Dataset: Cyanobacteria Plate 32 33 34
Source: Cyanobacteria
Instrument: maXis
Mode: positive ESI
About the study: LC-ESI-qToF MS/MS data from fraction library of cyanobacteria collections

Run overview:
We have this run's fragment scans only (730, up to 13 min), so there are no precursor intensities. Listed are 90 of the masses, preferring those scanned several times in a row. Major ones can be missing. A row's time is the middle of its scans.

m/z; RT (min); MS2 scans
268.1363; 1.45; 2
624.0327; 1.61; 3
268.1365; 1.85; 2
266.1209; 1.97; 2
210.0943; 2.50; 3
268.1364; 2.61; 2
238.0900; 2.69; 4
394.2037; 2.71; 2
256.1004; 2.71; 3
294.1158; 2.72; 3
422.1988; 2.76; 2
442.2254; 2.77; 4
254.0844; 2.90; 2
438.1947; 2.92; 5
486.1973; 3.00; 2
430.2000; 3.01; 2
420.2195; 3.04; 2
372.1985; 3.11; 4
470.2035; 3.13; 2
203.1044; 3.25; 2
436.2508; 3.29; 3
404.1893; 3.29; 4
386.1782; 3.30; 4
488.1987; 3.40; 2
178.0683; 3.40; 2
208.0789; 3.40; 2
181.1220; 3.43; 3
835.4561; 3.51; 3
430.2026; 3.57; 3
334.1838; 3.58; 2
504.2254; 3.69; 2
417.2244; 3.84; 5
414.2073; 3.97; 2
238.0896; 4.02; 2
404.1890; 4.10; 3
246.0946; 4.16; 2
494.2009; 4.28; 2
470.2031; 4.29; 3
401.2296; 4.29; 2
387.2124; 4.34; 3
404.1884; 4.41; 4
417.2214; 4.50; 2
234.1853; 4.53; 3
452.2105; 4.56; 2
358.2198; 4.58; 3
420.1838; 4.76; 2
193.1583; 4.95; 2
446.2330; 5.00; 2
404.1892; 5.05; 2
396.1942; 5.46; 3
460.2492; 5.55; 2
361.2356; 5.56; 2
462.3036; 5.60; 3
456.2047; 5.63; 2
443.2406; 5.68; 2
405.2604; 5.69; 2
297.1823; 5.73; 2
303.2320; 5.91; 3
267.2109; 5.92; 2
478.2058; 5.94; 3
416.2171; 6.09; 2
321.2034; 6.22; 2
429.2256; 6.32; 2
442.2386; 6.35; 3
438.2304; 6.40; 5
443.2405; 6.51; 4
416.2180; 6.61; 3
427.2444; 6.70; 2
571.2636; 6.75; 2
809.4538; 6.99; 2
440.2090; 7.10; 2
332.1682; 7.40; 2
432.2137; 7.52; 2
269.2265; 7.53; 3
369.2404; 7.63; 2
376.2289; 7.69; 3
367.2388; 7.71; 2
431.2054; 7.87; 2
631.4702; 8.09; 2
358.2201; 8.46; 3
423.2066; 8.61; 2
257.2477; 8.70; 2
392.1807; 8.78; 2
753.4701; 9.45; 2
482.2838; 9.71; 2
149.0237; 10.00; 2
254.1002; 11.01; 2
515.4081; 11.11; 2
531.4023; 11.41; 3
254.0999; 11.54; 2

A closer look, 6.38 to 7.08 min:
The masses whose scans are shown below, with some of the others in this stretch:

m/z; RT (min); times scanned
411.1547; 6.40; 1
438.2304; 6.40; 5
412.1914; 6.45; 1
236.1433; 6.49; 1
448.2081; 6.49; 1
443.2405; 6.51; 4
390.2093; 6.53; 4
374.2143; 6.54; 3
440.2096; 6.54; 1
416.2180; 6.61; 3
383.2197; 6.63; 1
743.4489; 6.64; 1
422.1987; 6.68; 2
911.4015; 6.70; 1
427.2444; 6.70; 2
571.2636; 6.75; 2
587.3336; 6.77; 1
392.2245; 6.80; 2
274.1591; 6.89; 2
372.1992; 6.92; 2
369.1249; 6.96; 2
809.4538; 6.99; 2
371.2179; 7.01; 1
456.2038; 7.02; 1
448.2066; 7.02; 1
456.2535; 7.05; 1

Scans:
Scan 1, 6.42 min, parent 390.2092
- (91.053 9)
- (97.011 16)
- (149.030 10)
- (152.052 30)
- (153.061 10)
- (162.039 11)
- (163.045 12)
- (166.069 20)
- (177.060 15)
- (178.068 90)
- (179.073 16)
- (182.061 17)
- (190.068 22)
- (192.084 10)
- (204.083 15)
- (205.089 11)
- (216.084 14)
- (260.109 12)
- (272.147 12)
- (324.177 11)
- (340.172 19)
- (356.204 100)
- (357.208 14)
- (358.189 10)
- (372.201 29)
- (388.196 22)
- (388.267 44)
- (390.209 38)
Best ion formula, uncertain: C22H32NO3S+. (p = 0.52).
Peak formulas, by exact mass: 97.011 C5H5S+ | 149.030 C8H7NS+• | 163.045 C9H9NS+• | 177.060 C10H11NS+• | 178.068 C10H12NS+ | 182.061 C12H8NO+ | 190.068 C11H12NS+ | 192.084 C11H14NS+ (loss of C11H18O3) | 204.083 C12H14NS+ (loss of C10H18O3) | 205.089 C9H17O3S+ (loss of C13H15N) | 216.084 C13H14NS+ (loss of C9H18O3) | 260.109 C15H18NOS+ (loss of C7H14O2) | 272.147 C17H22NS+ (loss of C5H10O3) | 324.177 C21H26NS+ | 340.172 C21H26NOS+ | 372.201 C22H30NO2S+ (loss of H2O) | 390.209 C22H32NO3S+ precursor

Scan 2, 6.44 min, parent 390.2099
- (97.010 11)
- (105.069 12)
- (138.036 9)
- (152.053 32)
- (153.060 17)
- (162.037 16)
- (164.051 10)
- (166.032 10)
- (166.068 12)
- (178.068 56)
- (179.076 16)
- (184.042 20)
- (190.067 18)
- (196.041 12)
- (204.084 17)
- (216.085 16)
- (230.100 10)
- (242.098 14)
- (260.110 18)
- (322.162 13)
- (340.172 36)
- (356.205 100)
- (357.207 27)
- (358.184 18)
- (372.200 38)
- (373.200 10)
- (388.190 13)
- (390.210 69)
Best ion formula, uncertain: C22H32NO3S+. (p = 0.52).
Peak formulas, by exact mass: 97.010 C5H5S+ | 105.069 C8H9+ | 138.036 C7H8NS+ | 162.037 C9H8NS+ | 166.032 C8H8NOS+ | 178.068 C10H12NS+ | 179.076 C10H13NS+• | 184.042 C8H10NO2S+ | 190.067 C11H12NS+ | 204.084 C12H14NS+ (loss of C10H18O3) | 216.085 C13H14NS+ (loss of C9H18O3) | 230.100 C14H16NS+ (loss of C8H16O3) | 242.098 C15H16NS+ (loss of C7H16O3) | 260.110 C15H18NOS+ (loss of C7H14O2) | 322.162 C21H24NS+ | 340.172 C21H26NOS+ | 358.184 C21H28NO2S+ (loss of CH4O) | 372.200 C22H30NO2S+ (loss of H2O) | 390.210 C22H32NO3S+ precursor

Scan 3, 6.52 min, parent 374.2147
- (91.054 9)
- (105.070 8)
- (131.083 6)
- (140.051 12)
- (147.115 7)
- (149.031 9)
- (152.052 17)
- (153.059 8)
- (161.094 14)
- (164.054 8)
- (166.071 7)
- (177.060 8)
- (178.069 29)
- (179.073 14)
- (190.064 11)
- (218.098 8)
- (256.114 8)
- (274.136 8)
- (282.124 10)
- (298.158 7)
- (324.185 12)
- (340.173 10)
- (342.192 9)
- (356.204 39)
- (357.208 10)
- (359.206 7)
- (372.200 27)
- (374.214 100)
Losses from the precursor: H2O to 356.204. Low-mass fragments fit 105.070 C8H9+, 91.054 C7H7+. Commonly read as 91.054 (benzyl or tropylium), though other structures fit. No formula scored well. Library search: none.

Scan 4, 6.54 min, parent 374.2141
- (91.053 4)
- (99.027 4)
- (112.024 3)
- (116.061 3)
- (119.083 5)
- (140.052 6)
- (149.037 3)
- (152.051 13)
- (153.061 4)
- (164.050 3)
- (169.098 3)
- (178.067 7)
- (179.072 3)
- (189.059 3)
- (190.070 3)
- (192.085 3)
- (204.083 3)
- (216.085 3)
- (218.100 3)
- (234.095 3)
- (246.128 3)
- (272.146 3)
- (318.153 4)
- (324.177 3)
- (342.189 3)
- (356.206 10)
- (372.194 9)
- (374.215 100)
No formula scored well. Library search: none.

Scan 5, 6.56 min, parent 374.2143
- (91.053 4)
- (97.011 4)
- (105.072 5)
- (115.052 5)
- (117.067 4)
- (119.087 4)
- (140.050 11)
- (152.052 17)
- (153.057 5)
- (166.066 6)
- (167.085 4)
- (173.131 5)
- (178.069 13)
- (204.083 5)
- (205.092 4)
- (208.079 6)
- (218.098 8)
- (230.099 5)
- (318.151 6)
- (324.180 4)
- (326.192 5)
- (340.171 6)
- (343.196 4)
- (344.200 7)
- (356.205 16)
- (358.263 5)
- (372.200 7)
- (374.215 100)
Losses from the precursor: H2O to 356.205, C4H8 to 318.151. Low-mass fragments fit 119.087 C9H11+. Ranked ion formulas (unconfirmed): C22H32NO2S+ 0.28. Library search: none.

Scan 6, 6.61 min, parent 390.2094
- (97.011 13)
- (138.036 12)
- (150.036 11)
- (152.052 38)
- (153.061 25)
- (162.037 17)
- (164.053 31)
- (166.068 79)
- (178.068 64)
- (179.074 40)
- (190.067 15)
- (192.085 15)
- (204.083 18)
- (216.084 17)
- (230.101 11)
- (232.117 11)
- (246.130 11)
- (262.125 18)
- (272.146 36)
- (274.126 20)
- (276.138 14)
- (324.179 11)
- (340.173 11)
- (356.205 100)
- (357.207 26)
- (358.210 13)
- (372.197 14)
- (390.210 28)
Best ion formula, uncertain: C22H32NO3S+. (p = 0.54).
Peak formulas, by exact mass: 97.011 C5H5S+ | 138.036 C7H8NS+ | 150.036 C8H8NS+ | 162.037 C9H8NS+ | 164.053 C9H10NS+ | 178.068 C10H12NS+ | 179.074 C7H15O3S+ | 190.067 C11H12NS+ | 192.085 C11H14NS+ (loss of C11H18O3) | 204.083 C12H14NS+ (loss of C10H18O3) | 216.084 C13H14NS+ (loss of C9H18O3) | 230.101 C14H16NS+ (loss of C8H16O3) | 232.117 C14H18NS+ (loss of C8H14O3) | 246.130 C15H20NS+ (loss of C7H12O3) | 262.125 C15H20NOS+ (loss of C7H12O2) | 272.146 C17H22NS+ (loss of C5H10O3) | 274.126 C16H20NOS+ (loss of C6H12O2) | 276.138 C19H18NO+ | 324.179 C21H26NS+ | 340.173 C21H26NOS+ | 372.197 C22H30NO2S+ (loss of H2O) | 390.210 C22H32NO3S+ precursor

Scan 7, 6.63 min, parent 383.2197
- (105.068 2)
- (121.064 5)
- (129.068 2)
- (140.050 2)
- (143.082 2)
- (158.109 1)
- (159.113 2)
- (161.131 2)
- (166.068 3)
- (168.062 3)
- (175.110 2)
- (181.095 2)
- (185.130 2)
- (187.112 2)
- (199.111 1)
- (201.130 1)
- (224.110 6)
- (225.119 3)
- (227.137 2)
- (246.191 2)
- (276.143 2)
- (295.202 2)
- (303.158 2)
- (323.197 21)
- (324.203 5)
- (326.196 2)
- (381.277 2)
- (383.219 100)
Likely formula C22H32O4 ([M+Na]+, ion C22H32NaO4+). (p = 0.79).
Peak formulas, by exact mass: 121.064 C8H9O+ | 175.110 C10H16NaO+ | 187.112 C13H15O+ (loss of C9H17NaO3) | 199.111 C14H15O+ (loss of C8H17NaO3) | 295.202 C19H28NaO+ (loss of C3H4O3) | 323.197 C20H28NaO2+ (loss of C2H4O2) | 383.219 C22H32NaO4+ precursor

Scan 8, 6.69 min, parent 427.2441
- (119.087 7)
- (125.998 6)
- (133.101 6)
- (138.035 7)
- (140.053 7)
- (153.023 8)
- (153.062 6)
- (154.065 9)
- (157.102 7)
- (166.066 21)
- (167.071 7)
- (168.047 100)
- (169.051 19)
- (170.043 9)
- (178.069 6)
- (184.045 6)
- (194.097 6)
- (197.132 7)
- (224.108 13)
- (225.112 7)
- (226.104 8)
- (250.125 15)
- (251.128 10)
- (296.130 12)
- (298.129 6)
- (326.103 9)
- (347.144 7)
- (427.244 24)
Low-mass fragments fit 157.102 C12H13+, 133.101 C10H13+. No formula scored well. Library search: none.

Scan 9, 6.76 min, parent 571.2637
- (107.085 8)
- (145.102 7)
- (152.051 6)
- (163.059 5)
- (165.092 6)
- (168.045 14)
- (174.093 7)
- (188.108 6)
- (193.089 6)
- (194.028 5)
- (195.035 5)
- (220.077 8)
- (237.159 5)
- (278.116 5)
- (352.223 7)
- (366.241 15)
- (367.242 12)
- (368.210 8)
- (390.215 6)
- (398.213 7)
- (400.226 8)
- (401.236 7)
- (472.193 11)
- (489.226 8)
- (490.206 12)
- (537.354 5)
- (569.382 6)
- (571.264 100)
Low-mass fragments fit 145.102 C11H13+, 107.085 C8H11+. No formula scored well. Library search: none.

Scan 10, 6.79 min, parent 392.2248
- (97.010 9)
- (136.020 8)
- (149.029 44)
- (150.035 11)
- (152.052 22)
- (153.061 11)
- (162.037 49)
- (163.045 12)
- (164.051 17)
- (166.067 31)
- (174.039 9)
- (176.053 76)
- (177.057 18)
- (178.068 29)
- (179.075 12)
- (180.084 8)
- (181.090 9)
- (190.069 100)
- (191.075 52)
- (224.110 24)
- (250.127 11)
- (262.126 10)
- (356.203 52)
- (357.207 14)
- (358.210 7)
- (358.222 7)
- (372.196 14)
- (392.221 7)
Losses from the precursor: 2 H2O to 356.203. Ranked ion formulas (unconfirmed): C22H34NO3S+ 0.33. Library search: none.

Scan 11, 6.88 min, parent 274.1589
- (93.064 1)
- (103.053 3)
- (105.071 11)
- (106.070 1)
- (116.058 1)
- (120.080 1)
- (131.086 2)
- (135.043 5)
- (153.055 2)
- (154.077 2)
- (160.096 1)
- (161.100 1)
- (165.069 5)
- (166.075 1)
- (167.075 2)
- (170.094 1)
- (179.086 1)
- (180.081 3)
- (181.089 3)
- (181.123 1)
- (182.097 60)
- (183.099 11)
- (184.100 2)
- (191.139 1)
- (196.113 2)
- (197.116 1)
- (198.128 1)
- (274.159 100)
Likely formula C20H19N ([M+H]+, ion C20H20N+). (p = 0.98).
Peak formulas, by exact mass: 103.053 C8H7+ (loss of C12H13N) | 105.071 C8H9+ (loss of C12H11N) | 165.069 C13H9+ (loss of C7H11N) | 180.081 C13H10N+ (loss of C7H10) | 182.097 C13H12N+ (loss of C7H8) | 274.159 C20H20N+ precursor

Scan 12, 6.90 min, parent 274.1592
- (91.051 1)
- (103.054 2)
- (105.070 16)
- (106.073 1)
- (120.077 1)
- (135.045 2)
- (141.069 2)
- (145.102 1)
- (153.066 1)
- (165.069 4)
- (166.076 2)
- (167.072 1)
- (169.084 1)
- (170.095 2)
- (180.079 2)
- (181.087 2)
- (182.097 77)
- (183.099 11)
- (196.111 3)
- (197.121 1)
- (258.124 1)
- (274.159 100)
Likely formula C20H19N ([M+H]+, ion C20H20N+). (p = 0.99).
Peak formulas, by exact mass: 105.070 C8H9+ (loss of C12H11N) | 165.069 C13H9+ (loss of C7H11N) | 182.097 C13H12N+ (loss of C7H8) | 274.159 C20H20N+ precursor

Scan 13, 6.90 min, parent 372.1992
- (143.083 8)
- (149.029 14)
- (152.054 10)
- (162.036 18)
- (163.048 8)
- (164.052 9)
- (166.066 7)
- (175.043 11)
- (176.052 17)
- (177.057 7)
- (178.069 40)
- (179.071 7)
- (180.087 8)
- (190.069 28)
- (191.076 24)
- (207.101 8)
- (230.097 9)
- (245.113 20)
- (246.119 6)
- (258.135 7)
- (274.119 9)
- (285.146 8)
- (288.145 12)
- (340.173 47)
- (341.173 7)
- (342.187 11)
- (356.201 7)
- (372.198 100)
Losses from the precursor: CH2O to 342.187, CH4O to 340.173. No formula scored well. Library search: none.

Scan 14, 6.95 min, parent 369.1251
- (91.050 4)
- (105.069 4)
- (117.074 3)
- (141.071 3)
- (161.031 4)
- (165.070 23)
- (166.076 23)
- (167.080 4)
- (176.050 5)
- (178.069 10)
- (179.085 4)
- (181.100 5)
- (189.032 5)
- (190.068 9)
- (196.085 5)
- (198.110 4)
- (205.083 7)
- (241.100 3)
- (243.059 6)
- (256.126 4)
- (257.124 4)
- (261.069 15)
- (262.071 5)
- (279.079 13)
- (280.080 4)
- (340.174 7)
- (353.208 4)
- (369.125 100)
Likely formula C21H21O4P ([M+H]+, ion C21H22O4P+).

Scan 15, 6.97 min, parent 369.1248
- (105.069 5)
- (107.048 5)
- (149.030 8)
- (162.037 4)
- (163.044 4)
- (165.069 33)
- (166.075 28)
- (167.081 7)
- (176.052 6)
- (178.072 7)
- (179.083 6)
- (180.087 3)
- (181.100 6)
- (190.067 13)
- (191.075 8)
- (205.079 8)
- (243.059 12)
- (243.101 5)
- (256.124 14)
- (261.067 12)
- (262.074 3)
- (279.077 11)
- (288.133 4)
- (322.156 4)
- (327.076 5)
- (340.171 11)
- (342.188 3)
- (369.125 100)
Tentatively Cc1ccc(OP(=O)(Oc2cccc(C)c2)Oc2cccc(C)c2)cc1 or a related isomer (C21H21O4P, [M+H]+).

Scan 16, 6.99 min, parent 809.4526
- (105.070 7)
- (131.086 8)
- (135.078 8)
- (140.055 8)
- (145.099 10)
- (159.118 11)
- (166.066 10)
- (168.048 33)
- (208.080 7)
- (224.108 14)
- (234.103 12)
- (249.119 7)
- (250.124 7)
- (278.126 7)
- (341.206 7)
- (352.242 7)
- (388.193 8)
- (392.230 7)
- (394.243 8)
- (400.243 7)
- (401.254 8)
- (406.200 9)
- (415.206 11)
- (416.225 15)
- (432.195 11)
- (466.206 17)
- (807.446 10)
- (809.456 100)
Low-mass fragments fit 131.086 C10H11+, 105.070 C8H9+. No formula scored well. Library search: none.

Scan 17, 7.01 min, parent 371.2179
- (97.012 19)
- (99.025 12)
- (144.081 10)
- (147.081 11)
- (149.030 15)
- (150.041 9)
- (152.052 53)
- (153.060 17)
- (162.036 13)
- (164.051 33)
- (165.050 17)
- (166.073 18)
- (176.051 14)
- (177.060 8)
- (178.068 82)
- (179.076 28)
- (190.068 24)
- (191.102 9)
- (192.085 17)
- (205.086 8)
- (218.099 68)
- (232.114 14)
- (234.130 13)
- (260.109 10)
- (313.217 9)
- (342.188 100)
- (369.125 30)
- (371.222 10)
Low-mass fragments fit 144.081 C10H10N+. No formula scored well. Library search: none.

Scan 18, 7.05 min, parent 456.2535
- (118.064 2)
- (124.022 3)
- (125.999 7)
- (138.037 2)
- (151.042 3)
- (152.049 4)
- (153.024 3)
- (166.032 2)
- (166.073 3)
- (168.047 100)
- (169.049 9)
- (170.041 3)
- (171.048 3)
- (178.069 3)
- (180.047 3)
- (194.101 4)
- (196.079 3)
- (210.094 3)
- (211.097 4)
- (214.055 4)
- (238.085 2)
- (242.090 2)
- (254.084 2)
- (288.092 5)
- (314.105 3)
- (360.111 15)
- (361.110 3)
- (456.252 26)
Ranked ion formulas (unconfirmed): C22H38N3O5S+ 0.10. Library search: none.

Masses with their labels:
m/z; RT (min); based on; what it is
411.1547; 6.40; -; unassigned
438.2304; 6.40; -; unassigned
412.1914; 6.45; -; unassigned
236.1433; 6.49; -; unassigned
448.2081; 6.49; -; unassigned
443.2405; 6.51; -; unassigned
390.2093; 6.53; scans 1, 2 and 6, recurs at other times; tentatively C22H32NO3S+ (perhaps background, or a peak's tail)
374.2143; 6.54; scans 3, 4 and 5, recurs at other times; unassigned (perhaps background, or a peak's tail)
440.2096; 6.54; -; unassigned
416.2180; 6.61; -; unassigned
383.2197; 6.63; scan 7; probably C22H32O4 [M+Na]+
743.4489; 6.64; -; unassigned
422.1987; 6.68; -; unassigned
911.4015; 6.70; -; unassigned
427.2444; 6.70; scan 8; unassigned
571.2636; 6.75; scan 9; unassigned
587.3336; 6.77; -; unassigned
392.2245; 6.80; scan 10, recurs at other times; unassigned (perhaps background, or a peak's tail)
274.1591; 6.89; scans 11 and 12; probably C20H19N [M+H]+
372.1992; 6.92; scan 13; unassigned
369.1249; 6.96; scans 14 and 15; tentatively Cc1ccc(OP(=O)(Oc2cccc(C)c2)Oc2cccc(C)c2)cc1 or an isomer, C21H21O4P [M+H]+, usually a lab contaminant
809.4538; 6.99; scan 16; unassigned
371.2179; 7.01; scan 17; unassigned
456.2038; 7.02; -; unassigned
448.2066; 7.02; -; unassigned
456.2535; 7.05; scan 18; unassigned